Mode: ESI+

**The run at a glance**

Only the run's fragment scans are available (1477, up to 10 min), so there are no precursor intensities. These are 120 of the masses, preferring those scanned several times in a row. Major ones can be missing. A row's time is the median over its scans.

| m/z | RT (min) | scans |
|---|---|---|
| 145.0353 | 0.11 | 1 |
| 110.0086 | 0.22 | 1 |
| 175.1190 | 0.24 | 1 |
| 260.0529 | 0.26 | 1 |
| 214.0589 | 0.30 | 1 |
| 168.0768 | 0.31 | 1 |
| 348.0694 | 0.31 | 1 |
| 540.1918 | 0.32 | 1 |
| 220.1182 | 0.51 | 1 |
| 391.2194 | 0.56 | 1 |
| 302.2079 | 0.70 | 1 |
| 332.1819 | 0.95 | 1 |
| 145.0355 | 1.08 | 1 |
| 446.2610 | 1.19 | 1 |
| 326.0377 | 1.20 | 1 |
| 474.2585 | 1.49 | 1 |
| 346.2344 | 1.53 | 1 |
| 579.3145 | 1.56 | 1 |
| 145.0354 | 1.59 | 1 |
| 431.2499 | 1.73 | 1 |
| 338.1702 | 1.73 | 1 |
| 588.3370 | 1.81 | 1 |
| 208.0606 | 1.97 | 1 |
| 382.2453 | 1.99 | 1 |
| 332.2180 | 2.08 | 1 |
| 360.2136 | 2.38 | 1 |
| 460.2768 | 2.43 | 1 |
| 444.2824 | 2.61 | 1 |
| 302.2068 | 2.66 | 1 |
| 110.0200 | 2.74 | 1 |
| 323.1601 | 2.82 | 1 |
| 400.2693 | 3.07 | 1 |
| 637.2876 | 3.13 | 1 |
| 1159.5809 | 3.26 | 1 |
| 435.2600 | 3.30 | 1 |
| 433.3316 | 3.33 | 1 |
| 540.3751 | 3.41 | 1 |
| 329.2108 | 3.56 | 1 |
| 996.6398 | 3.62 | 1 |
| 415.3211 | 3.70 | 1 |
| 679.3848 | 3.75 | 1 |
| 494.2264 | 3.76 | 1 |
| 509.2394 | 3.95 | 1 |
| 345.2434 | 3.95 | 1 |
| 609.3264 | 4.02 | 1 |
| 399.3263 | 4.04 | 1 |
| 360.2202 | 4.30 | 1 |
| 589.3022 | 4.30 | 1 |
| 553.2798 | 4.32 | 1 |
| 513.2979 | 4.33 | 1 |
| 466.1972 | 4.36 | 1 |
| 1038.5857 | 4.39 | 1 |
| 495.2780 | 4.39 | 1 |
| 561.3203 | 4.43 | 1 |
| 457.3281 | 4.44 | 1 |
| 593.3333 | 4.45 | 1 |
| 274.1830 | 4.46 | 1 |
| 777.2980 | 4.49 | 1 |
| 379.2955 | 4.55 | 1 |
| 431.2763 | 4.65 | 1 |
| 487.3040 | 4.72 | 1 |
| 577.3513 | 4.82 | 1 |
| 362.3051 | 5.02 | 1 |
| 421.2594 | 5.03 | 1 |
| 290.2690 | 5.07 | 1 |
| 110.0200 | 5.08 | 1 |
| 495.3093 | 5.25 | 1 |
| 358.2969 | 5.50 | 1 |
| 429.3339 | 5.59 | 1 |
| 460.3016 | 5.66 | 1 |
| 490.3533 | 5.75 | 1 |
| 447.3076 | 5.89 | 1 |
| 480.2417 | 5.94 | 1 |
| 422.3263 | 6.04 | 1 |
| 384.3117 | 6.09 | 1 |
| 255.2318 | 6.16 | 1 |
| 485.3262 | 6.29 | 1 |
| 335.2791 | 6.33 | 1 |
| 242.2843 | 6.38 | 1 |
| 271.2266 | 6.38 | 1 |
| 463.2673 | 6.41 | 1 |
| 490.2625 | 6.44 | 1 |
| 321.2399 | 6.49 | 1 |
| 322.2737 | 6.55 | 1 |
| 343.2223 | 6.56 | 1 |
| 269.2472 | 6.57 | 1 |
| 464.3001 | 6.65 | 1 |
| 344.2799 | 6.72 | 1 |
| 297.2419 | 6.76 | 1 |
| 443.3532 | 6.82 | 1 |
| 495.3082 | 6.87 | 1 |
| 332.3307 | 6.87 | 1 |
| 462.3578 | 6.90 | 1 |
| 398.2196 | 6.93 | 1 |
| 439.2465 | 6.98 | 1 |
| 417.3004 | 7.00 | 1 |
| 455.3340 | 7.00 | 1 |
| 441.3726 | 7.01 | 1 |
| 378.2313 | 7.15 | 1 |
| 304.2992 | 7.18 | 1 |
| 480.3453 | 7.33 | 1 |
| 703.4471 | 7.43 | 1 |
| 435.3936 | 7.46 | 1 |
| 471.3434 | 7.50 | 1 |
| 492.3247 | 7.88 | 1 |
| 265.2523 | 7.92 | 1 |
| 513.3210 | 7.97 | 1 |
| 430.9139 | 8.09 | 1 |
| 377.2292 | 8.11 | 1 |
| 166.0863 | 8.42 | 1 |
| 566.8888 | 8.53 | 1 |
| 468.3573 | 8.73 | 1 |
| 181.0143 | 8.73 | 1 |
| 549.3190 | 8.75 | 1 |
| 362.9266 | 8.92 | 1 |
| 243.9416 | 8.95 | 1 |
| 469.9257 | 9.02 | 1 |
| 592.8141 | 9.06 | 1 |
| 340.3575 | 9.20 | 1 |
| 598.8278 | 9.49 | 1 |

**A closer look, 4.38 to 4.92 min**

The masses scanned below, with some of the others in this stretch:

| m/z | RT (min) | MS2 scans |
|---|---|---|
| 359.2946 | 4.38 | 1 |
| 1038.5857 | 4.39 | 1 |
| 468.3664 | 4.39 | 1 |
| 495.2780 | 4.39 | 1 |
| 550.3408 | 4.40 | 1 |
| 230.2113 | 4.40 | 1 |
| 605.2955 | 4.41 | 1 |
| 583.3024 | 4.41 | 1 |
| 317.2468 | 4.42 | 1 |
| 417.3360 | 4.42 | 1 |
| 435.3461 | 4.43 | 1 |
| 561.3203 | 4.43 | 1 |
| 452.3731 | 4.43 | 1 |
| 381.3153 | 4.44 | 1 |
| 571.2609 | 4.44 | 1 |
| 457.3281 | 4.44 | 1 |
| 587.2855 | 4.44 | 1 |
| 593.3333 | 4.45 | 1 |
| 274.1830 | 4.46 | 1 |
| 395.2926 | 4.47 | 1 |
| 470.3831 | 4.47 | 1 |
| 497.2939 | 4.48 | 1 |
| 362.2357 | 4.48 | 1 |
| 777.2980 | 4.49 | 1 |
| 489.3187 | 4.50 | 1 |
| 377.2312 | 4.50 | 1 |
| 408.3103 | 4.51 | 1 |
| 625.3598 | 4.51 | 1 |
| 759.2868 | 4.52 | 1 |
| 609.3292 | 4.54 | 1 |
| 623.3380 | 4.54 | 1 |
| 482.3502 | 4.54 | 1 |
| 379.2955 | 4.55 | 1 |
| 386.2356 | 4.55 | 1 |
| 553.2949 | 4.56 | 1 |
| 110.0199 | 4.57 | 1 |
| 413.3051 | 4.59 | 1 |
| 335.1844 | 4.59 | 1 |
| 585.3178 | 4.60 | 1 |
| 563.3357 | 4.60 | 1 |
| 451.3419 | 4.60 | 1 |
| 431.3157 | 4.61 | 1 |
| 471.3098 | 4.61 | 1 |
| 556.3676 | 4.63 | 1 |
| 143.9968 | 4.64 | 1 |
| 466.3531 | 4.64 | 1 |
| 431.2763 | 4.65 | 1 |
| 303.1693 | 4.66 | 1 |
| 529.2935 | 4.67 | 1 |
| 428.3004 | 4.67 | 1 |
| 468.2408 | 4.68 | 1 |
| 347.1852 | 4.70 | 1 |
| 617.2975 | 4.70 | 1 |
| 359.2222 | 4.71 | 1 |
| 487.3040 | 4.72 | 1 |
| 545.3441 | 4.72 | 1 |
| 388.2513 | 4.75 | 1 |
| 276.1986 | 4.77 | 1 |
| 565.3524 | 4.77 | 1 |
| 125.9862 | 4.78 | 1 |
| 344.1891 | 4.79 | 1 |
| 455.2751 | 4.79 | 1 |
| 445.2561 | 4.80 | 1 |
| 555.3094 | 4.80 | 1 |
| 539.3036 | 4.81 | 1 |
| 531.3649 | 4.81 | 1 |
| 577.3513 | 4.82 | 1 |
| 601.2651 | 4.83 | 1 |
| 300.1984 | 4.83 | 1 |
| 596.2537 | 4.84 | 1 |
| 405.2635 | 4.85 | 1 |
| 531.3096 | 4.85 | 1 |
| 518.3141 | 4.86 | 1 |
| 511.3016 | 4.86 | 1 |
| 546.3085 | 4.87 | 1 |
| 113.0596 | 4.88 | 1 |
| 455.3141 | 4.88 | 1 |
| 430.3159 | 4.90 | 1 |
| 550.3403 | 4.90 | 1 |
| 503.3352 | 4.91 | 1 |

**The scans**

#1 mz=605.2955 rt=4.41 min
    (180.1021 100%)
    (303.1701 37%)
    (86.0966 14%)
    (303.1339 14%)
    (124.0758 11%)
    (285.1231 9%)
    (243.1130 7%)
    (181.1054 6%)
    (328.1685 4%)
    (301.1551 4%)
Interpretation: Likely formula C33H40N4O7 ([M+H]+, ion C33H41N4O7+). Estimated probability 0.89. Class: Tetrapyrroles and derivatives.
Fragment ions: 303.1701 C17H23N2O3+ | 303.1339 C16H19N2O4+ | 301.1551 C17H21N2O3+ | 285.1231 C16H17N2O3+ | 243.1130 C14H15N2O2+ | 180.1021 C10H14NO2+ | 124.0758 C7H10NO+ | 86.0966 C5H12N+

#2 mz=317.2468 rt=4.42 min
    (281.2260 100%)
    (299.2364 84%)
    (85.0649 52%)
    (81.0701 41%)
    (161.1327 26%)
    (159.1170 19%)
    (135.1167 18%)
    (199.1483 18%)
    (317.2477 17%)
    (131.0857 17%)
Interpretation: C21H32O2, [M+H]+: pregnenolone or an isomer (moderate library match). CC(=O)C1CCC2C3CC=C4CC(O)CCC4(C)C3CCC12C. Class: Lipids and lipid-like molecules / Steroids and steroid derivatives.
Fragment ions: 317.2477 precursor | 299.2364 C21H31O+ (H2O lost) | 281.2260 C21H29+ (2 H2O lost) | 199.1483 C15H19+ | 161.1327 C12H17+ | 159.1170 C12H15+ | 135.1167 C10H15+ | 131.0857 C10H11+ | 85.0649 C5H9O+ | 81.0701 C6H9+

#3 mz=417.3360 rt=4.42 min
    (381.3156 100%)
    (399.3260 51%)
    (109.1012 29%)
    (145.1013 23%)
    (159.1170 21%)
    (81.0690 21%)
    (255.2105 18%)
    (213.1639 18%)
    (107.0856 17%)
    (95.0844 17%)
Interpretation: Composition C27H45O3+; not identified further. Estimated probability 1.00. Class: Steroids and steroid derivatives.
Fragment ions: 399.3260 C27H43O2+ (H2O lost) | 381.3156 C27H41O+ (2 H2O lost) | 255.2105 C19H27+ | 213.1639 C16H21+ | 159.1170 C12H15+ | 145.1013 C11H13+ | 109.1012 C8H13+ | 107.0856 C8H11+ | 81.0690 C6H9+

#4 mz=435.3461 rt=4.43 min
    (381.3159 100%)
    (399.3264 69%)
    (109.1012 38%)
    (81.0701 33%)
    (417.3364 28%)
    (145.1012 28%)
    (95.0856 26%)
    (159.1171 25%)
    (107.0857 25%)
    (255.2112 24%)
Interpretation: Composition C27H47O4+; not identified further. Estimated probability 1.00. Class: Steroids and steroid derivatives.
Fragment ions: 417.3364 C27H45O3+ (H2O lost) | 399.3264 C27H43O2+ (2 H2O lost) | 381.3159 C27H41O+ (3 H2O lost) | 159.1171 C12H15+ | 145.1012 C11H13+ | 109.1012 C8H13+ | 107.0857 C8H11+ | 95.0856 C7H11+ | 81.0701 C6H9+

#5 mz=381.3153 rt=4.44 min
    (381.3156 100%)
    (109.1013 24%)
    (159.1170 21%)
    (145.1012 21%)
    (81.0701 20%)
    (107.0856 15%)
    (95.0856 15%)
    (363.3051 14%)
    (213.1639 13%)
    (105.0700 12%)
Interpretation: Composition C27H41O+; not identified further. Estimated probability 1.00. Class: Steroids and steroid derivatives. May be an in-source fragment.
Fragment ions: 381.3156 precursor | 363.3051 C27H39+ (H2O lost) | 213.1639 C16H21+ | 159.1170 C12H15+ | 145.1012 C11H13+ | 109.1013 C8H13+ | 107.0856 C8H11+ | 105.0700 C8H9+ | 95.0856 C7H11+ | 81.0701 C6H9+

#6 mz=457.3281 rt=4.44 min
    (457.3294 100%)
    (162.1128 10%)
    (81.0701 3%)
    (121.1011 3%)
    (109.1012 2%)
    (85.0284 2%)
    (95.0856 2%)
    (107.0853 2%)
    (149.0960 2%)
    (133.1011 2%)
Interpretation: Best ion formula, uncertain: C29H45O4+. A better scan would help confirm this. Estimated probability 0.76.
Fragment ions: 457.3294 precursor | 149.0960 C10H13O+ | 133.1011 C10H13+ | 121.1011 C9H13+ | 109.1012 C8H13+ | 107.0853 C8H11+ | 95.0856 C7H11+ | 85.0284 C4H5O2+ | 81.0701 C6H9+

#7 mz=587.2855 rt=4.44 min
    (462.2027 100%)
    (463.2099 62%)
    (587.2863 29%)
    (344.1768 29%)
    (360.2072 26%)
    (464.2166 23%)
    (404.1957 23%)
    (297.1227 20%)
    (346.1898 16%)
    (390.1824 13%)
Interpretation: Likely formula C33H38N4O6 ([M+H]+, ion C33H39N4O6+). Estimated probability 0.89.
Possible structures for C33H38N4O6 [M+H]+ (probability): C=CC1=C(C)C(=O)NC1=CC1=NC(=Cc2[nH]c(CC3NC(=O)C(CC)=C3C)c(C)c2CCC(=O)O)C(CCC(=O)O)=C1C (in silico), p=0.12 | something else, p=0.88
Fragment ions: 587.2863 precursor | 464.2166 C26H30N3O5+ | 463.2099 C28H31O6+ | 462.2027 C26H28N3O5+ | 404.1957 C24H26N3O3+ | 390.1824 C23H24N3O3+ | 360.2072 C23H26N3O+ | 344.1768 C22H22N3O+ | 297.1227 C17H17N2O3+

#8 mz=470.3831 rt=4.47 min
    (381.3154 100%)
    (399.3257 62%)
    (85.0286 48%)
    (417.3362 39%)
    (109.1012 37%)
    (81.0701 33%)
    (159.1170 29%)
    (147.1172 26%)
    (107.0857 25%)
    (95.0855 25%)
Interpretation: [M+H]+ of CAR 20:1;O, C27H51NO5 (rule-based lipid annotation).
Fragment ions: 417.3362 C27H45O3+ (2 H2O + NH3 lost) | 399.3257 C27H43O2+ | 381.3154 C27H41O+ | 159.1170 C12H15+ | 147.1172 C11H15+ | 109.1012 C8H13+ | 107.0857 C8H11+ | 95.0855 C7H11+ | 85.0286 C4H5O2+ | 81.0701 C6H9+

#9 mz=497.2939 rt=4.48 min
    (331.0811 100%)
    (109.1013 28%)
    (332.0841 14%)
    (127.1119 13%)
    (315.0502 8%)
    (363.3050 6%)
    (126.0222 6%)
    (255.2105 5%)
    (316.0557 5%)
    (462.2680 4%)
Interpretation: Best ion formula, uncertain: C27H45O6S+. A better scan would help confirm this. Much of the strong signal is not assigned to this ion.

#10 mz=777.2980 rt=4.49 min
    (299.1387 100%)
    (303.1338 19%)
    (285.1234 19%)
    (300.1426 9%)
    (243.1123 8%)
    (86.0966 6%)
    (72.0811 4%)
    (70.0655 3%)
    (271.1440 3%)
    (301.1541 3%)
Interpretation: Best ion formula, uncertain: C39H45N4O13+. Estimated probability 0.77. Class: Tetrapyrroles and derivatives.
Fragment ions: 303.1338 C16H19N2O4+ | 299.1387 C17H19N2O3+ | 285.1234 C16H17N2O3+ | 243.1123 C14H15N2O2+ | 86.0966 C5H12N+

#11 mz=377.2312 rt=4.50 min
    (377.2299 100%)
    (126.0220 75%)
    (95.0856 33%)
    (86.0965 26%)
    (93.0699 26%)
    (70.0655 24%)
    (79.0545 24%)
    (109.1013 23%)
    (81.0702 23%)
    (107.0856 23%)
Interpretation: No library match. No confident formula. By mass alone: 109.1013 C8H13+, 107.0856 C8H11+, 95.0856 C7H11+, 93.0699 C7H9+, 86.0965 C5H12N+, 81.0702 C6H9+, 79.0545 C6H7+, 70.0655 C4H8N+.

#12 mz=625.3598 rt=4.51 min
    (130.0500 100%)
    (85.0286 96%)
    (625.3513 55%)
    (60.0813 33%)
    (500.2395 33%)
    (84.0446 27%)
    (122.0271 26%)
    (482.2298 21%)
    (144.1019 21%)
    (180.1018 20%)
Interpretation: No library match. No confident formula. By mass alone: 130.0500 C5H8NO3+, 85.0286 C4H5O2+, 84.0446 C4H6NO+, 60.0813 C3H10N+.

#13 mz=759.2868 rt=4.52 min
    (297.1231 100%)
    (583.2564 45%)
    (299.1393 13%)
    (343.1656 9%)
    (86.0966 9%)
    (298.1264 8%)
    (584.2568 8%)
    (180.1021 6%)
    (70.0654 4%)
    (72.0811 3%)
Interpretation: Best ion formula, uncertain: C39H43N4O12+. Estimated probability 0.75. Class: Tetrapyrroles and derivatives.
Fragment ions: 583.2564 C33H35N4O6+ | 343.1656 C19H23N2O4+ | 299.1393 C17H19N2O3+ | 297.1231 C17H17N2O3+ | 180.1021 C10H14NO2+ | 86.0966 C5H12N+ | 70.0654 C4H8N+

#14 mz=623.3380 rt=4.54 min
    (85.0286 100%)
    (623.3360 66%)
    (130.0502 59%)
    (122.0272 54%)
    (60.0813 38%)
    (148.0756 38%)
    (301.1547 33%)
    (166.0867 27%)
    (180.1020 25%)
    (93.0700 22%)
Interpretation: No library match. No confident formula. By mass alone: 130.0502 C5H8NO3+, 93.0700 C7H9+, 85.0286 C4H5O2+, 60.0813 C3H10N+.

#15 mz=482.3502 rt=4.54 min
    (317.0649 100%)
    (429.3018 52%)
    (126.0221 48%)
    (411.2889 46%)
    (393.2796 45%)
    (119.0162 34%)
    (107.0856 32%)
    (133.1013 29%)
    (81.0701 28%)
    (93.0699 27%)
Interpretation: Composition C27H48NO6+; not identified further. Estimated probability 0.98. Class: Steroids and steroid derivatives.
Fragment ions: 429.3018 C27H41O4+ (2 H2O + NH3 lost) | 411.2889 C27H39O3+ | 393.2796 C27H37O2+ | 133.1013 C10H13+ | 107.0856 C8H11+ | 93.0699 C7H9+ | 81.0701 C6H9+

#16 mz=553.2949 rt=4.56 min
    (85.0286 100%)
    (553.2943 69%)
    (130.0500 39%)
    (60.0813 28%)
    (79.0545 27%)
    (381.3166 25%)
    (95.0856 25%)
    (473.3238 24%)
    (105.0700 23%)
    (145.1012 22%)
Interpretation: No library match. No confident formula. By mass alone: 145.1012 C11H13+, 130.0500 C5H8NO3+, 105.0700 C8H9+, 95.0856 C7H11+, 85.0286 C4H5O2+, 79.0545 C6H7+, 60.0813 C3H10N+.

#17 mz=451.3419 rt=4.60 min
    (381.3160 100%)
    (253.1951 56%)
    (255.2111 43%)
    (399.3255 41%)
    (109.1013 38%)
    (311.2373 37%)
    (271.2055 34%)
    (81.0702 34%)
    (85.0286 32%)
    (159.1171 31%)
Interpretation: Likely formula C27H46O5 ([M+H]+, ion C27H47O5+). Estimated probability 0.76. Class: Steroids and steroid derivatives.
Fragment ions: 159.1171 C12H15+ | 109.1013 C8H13+ | 85.0286 C4H5O2+ | 81.0702 C6H9+

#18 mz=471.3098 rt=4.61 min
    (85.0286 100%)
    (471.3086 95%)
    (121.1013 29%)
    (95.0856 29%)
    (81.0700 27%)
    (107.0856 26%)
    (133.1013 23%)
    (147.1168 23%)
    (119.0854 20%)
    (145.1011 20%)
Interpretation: Composition C29H43O5+; not identified further. A better scan would help confirm this. Estimated probability 0.97.
Fragment ions: 471.3086 precursor | 147.1168 C11H15+ | 145.1011 C11H13+ | 133.1013 C10H13+ | 121.1013 C9H13+ | 119.0854 C9H11+ | 107.0856 C8H11+ | 95.0856 C7H11+ | 85.0286 C4H5O2+ | 81.0700 C6H9+

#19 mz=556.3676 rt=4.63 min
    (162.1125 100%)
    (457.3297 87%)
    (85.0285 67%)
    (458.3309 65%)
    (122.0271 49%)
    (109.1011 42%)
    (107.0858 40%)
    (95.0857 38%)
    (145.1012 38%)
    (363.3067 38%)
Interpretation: Best ion formula, uncertain: C30H54NO6S+. Estimated probability 0.53.
Fragment ions: 458.3309 C25H48NO4S+ (C5H6O2 lost) | 457.3297 C29H45O4+ | 162.1125 C7H16NO3+ | 145.1012 C11H13+ | 122.0271 C3H8NO2S+ | 109.1011 C8H13+ | 107.0858 C8H11+ | 95.0857 C7H11+ | 85.0285 C4H5O2+

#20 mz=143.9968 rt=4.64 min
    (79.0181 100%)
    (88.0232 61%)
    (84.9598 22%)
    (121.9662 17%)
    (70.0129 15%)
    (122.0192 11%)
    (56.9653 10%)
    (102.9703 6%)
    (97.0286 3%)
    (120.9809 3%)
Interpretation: Reads as inorganic or metal-containing ion. A better scan would help confirm this. Estimated probability 0.78.

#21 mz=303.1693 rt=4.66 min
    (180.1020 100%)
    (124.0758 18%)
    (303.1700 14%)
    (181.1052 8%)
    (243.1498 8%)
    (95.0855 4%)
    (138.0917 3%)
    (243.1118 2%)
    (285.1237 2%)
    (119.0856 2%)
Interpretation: Likely formula C17H22N2O3 ([M+H]+, ion C17H23N2O3+). Estimated probability 0.72.
Fragment ions: 303.1700 precursor | 243.1498 C15H19N2O+ (C2H4O2 lost) | 180.1020 C10H14NO2+ | 124.0758 C7H10NO+

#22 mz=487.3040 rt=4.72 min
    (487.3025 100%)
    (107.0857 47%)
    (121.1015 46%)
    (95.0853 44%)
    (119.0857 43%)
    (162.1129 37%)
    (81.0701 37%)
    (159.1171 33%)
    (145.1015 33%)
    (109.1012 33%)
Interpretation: Likely formula C27H44O6 ([M+Na]+, ion C27H44NaO6+). A better scan would help confirm this. Estimated probability 0.83.
Fragment ions: 487.3025 precursor | 159.1171 C12H15+ | 145.1015 C11H13+ | 121.1015 C9H13+ | 119.0857 C9H11+ | 109.1012 C8H13+ | 107.0857 C8H11+ | 95.0853 C7H11+ | 81.0701 C6H9+

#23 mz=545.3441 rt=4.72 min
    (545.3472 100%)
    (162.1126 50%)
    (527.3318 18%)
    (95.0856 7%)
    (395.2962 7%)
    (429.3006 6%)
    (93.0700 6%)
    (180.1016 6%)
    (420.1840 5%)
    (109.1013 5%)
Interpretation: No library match. No confident formula. Precursor loses H2O to 527.3318. By mass alone: 109.1013 C8H13+, 95.0856 C7H11+, 93.0700 C7H9+.

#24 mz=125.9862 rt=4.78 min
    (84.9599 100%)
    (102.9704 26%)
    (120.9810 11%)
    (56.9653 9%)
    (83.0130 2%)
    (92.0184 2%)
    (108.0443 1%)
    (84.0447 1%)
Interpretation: Probably not a sample metabolite as such: calcium adduct ion, CaC3H4NO2+. Estimated probability 0.65.

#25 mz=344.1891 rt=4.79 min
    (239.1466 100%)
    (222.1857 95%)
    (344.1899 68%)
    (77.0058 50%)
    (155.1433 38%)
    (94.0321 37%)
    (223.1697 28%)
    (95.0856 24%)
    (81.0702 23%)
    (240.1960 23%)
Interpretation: Likely formula C17H29NO4S ([M+H]+, ion C17H30NO4S+). A better scan would help confirm this. Estimated probability 0.72.
Fragment ions: 344.1899 precursor | 240.1960 C14H26NO2+ | 239.1466 C14H23OS+ | 223.1697 C14H23O2+ | 222.1857 C14H24NO+ | 155.1433 C10H19O+ | 95.0856 C7H11+ | 94.0321 C2H8NOS+ | 81.0702 C6H9+ | 77.0058 C2H5OS+

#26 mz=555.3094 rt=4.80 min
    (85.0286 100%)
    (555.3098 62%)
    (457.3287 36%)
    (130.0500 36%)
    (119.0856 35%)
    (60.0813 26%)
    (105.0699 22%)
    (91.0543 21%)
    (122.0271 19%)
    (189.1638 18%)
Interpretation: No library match. No confident formula. By mass alone: 130.0500 C5H8NO3+, 119.0856 C9H11+, 105.0699 C8H9+, 91.0543 C7H7+, 85.0286 C4H5O2+, 60.0813 C3H10N+.

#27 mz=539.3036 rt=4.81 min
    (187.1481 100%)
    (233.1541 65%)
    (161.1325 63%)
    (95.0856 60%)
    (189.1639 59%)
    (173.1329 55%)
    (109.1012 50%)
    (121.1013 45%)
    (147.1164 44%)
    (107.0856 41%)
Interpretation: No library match. Tentative formulas, best first: C29H47O7S+ 0.20; C25H47O12+ 0.09. By mass alone: 173.1329 C13H17+, 161.1325 C12H17+, 147.1164 C11H15+, 121.1013 C9H13+, 109.1012 C8H13+, 107.0856 C8H11+, 95.0856 C7H11+.

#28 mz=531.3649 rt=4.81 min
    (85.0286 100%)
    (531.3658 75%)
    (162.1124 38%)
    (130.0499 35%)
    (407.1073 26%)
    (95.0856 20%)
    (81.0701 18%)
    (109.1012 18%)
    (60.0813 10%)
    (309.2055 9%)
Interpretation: Best ion formula, uncertain: C27H51N2O8+. Estimated probability 0.72. Class: Fatty Acyls.
Fragment ions: 531.3658 precursor | 309.2055 C18H29O4+ | 162.1124 C7H16NO3+ | 130.0499 C5H8NO3+ | 109.1012 C8H13+ | 95.0856 C7H11+ | 85.0286 C4H5O2+ | 81.0701 C6H9+ | 60.0813 C3H10N+

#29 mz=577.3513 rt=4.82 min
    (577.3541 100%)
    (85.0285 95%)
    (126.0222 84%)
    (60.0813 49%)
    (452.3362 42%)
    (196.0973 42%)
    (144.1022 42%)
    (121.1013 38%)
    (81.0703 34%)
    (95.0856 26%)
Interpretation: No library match. No confident formula. By mass alone: 121.1013 C9H13+, 95.0856 C7H11+, 85.0285 C4H5O2+, 81.0703 C6H9+, 60.0813 C3H10N+.

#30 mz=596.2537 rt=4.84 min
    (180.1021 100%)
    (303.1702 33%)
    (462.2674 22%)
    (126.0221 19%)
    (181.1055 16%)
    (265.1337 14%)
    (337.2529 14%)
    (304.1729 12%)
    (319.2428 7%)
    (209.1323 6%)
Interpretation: Best ion formula, uncertain: C26H46NO10S2+. Estimated probability 0.53.
Fragment ions: 462.2674 C22H40NO9+ | 337.2529 C24H33O+ | 319.2428 C24H31+ | 209.1323 C16H17+ | 180.1021 C10H14NO2+ | 126.0221 C2H8NO3S+

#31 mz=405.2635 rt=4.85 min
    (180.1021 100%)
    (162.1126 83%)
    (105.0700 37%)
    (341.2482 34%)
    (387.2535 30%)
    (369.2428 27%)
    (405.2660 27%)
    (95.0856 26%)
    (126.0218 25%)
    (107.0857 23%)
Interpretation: Best ion formula, uncertain: C24H37O5+. Estimated probability 0.59.
Possible structures for C24H36O5 [M+H]+ (probability): 2beta,3beta-Dihydroxy-6-oxo-5alpha-chol-7-en-24-oic acid, CC(CCC(=O)O)C1CCC2C3=CC(=O)C4CC(O)C(O)CC4(C)C3CCC21C, p=0.15 | something else, p=0.85
Fragment ions: 405.2660 precursor | 387.2535 C24H35O4+ (H2O lost) | 369.2428 C24H33O3+ (2 H2O lost) | 341.2482 C23H33O2+ (CH2O2 + H2O lost) | 107.0857 C8H11+ | 105.0700 C8H9+ | 95.0856 C7H11+

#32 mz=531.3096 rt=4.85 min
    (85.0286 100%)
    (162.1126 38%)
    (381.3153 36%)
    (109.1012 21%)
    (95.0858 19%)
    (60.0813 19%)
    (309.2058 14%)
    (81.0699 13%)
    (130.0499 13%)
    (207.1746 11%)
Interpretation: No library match. No confident formula. By mass alone: 130.0499 C5H8NO3+, 109.1012 C8H13+, 95.0858 C7H11+, 85.0286 C4H5O2+, 81.0699 C6H9+, 60.0813 C3H10N+.

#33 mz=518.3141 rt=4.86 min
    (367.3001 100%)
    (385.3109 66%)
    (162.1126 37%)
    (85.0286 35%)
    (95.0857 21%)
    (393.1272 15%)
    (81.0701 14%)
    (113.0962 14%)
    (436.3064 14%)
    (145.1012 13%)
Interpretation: Composition C26H48NO7S+; not identified further. Estimated probability 0.97.
Fragment ions: 436.3064 C25H42NO5+ | 162.1126 C7H16NO3+ | 145.1012 C11H13+ | 113.0962 C7H13O+ | 95.0857 C7H11+ | 85.0286 C4H5O2+ | 81.0701 C6H9+

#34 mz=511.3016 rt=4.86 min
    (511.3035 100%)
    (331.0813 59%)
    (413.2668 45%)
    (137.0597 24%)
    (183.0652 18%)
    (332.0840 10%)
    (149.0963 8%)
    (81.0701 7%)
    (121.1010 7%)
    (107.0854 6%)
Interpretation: Best ion formula, uncertain: C29H44NaO6+. This ion alone may not settle the call. Estimated probability 0.60.
Fragment ions: 511.3035 precursor | 183.0652 C9H11O4+ | 149.0963 C10H13O+ | 137.0597 C8H9O2+ | 121.1010 C9H13+ | 107.0854 C8H11+ | 81.0701 C6H9+

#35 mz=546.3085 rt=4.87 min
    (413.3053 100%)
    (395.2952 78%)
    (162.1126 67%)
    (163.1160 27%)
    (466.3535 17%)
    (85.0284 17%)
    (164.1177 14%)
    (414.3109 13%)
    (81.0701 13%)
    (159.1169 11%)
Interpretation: Best ion formula, uncertain: C27H48NO8S+.

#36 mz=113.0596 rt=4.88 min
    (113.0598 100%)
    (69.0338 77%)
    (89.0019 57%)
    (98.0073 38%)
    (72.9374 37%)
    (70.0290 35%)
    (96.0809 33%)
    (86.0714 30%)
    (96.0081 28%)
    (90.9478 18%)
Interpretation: Composition C6H9O2+; not identified further. A better scan would help confirm this.

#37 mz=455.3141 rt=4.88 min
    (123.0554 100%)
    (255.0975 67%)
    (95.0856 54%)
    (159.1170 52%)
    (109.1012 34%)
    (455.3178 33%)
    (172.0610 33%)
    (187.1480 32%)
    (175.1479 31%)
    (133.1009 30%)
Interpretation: Best ion formula, uncertain: C29H43O4+. Estimated probability 0.78.
Fragment ions: 455.3178 precursor | 187.1480 C14H19+ | 175.1479 C13H19+ | 159.1170 C12H15+ | 133.1009 C10H13+ | 109.1012 C8H13+ | 95.0856 C7H11+

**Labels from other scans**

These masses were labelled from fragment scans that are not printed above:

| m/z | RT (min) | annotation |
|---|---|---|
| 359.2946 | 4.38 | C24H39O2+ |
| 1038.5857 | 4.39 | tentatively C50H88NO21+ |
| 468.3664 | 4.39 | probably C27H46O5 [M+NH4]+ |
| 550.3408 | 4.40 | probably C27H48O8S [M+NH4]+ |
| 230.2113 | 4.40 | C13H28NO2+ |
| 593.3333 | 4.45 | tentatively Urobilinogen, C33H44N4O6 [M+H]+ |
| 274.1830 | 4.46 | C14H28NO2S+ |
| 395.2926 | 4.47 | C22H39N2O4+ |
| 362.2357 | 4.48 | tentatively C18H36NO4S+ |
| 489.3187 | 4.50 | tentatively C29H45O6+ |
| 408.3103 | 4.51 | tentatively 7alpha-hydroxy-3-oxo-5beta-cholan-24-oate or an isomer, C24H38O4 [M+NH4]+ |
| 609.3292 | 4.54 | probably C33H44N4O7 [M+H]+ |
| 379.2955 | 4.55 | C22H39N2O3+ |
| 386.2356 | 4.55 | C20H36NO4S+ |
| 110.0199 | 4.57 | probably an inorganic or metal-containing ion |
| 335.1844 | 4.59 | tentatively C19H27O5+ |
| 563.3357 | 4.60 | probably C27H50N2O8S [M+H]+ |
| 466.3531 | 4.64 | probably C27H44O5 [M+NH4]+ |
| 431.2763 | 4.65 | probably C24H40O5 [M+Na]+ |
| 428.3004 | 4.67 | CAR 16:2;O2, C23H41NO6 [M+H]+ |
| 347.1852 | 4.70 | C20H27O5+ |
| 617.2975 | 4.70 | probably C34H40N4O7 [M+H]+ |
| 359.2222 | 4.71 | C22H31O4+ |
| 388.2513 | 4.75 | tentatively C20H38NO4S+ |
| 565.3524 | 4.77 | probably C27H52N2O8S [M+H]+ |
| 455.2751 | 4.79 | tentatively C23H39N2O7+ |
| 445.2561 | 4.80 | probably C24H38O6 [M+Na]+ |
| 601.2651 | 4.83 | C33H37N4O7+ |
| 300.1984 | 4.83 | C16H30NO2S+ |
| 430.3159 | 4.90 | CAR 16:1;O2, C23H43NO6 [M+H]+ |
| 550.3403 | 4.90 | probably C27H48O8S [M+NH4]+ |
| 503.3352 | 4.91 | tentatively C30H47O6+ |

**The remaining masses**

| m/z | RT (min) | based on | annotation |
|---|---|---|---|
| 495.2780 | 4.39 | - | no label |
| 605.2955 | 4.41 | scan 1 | probably C33H40N4O7 [M+H]+ |
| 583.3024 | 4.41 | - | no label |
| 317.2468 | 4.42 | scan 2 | tentatively pregnenolone or an isomer, C21H32O2 [M+H]+ |
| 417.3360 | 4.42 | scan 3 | C27H45O3+ |
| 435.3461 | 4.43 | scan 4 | C27H47O4+ |
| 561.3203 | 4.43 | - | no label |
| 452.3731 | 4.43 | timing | probably [M+H-H2O]+ of the molecule that gives 470.3831 (CAR 20:1;O) |
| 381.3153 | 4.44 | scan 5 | C27H41O+ |
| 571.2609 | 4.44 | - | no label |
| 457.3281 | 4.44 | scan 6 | tentatively C29H45O4+ |
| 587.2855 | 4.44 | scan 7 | probably C33H38N4O6 [M+H]+ |
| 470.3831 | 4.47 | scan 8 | CAR 20:1;O, C27H51NO5 [M+H]+ |
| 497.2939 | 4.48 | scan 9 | tentatively C27H45O6S+ (the spectrum may be mixed) |
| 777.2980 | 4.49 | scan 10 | tentatively C39H45N4O13+ |
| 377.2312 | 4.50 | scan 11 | no label |
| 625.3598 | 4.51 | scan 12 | no label |
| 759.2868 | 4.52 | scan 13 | tentatively C39H43N4O12+ |
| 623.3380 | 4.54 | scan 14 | no label |
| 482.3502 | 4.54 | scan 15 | C27H48NO6+ |
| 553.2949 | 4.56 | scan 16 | no label |
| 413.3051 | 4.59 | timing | probably [M+H-2H2O]+ of the molecule that gives 466.3531 (C27H44O5) |
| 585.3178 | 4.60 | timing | probably [M+Na]+ of the molecule that gives 563.3357 (C27H50N2O8S) |
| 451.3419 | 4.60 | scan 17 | probably C27H46O5 [M+H]+ |
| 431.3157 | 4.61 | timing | probably [M+H-H2O]+ of the molecule that gives 466.3531 (C27H44O5) |
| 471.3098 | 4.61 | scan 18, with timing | probably C29H43O5+, though it may just be [M+Na]+ of the molecule that gives 466.3531 (C27H44O5) |
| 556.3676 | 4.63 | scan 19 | tentatively C30H54NO6S+ |
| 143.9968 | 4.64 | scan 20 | probably an inorganic or metal-containing ion |
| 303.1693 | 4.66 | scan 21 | probably C17H22N2O3 [M+H]+ |
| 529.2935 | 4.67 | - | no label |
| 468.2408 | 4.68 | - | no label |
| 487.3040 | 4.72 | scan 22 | probably C27H44O6 [M+Na]+ |
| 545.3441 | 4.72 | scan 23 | no label |
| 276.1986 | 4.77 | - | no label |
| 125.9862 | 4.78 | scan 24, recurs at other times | probably a calcium adduct ion (perhaps background, or a peak's tail) |
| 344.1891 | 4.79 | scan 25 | probably C17H29NO4S [M+H]+ |
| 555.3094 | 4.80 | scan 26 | no label |
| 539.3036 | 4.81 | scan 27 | no label |
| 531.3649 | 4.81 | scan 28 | tentatively C27H51N2O8+ |
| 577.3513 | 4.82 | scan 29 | no label |
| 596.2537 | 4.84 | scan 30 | tentatively C26H46NO10S2+ |
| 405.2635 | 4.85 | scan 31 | tentatively C24H37O5+ |
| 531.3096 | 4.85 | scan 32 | no label |
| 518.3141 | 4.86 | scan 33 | C26H48NO7S+ |
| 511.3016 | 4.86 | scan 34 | tentatively C29H44NaO6+ |
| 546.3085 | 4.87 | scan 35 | tentatively C27H48NO8S+ |
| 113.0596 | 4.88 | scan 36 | probably C6H9O2+ |
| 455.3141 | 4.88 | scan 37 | tentatively C29H43O4+ |

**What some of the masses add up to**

- At 4.47 min, 2 masses probably come from one molecule, CAR 20:1;O (C27H51NO5): 470.3831 [M+H]+ and 452.3731 [M+H-H2O]+.
- At 4.60 min, 2 masses probably come from one molecule, C27H50N2O8S: 563.3357 [M+H]+ and 585.3178 [M+Na]+.
- At 4.64 min, 3 masses probably come from one molecule, C27H44O5: 466.3531 [M+NH4]+, 431.3157 [M+H-H2O]+ and 413.3051 [M+H-2H2O]+.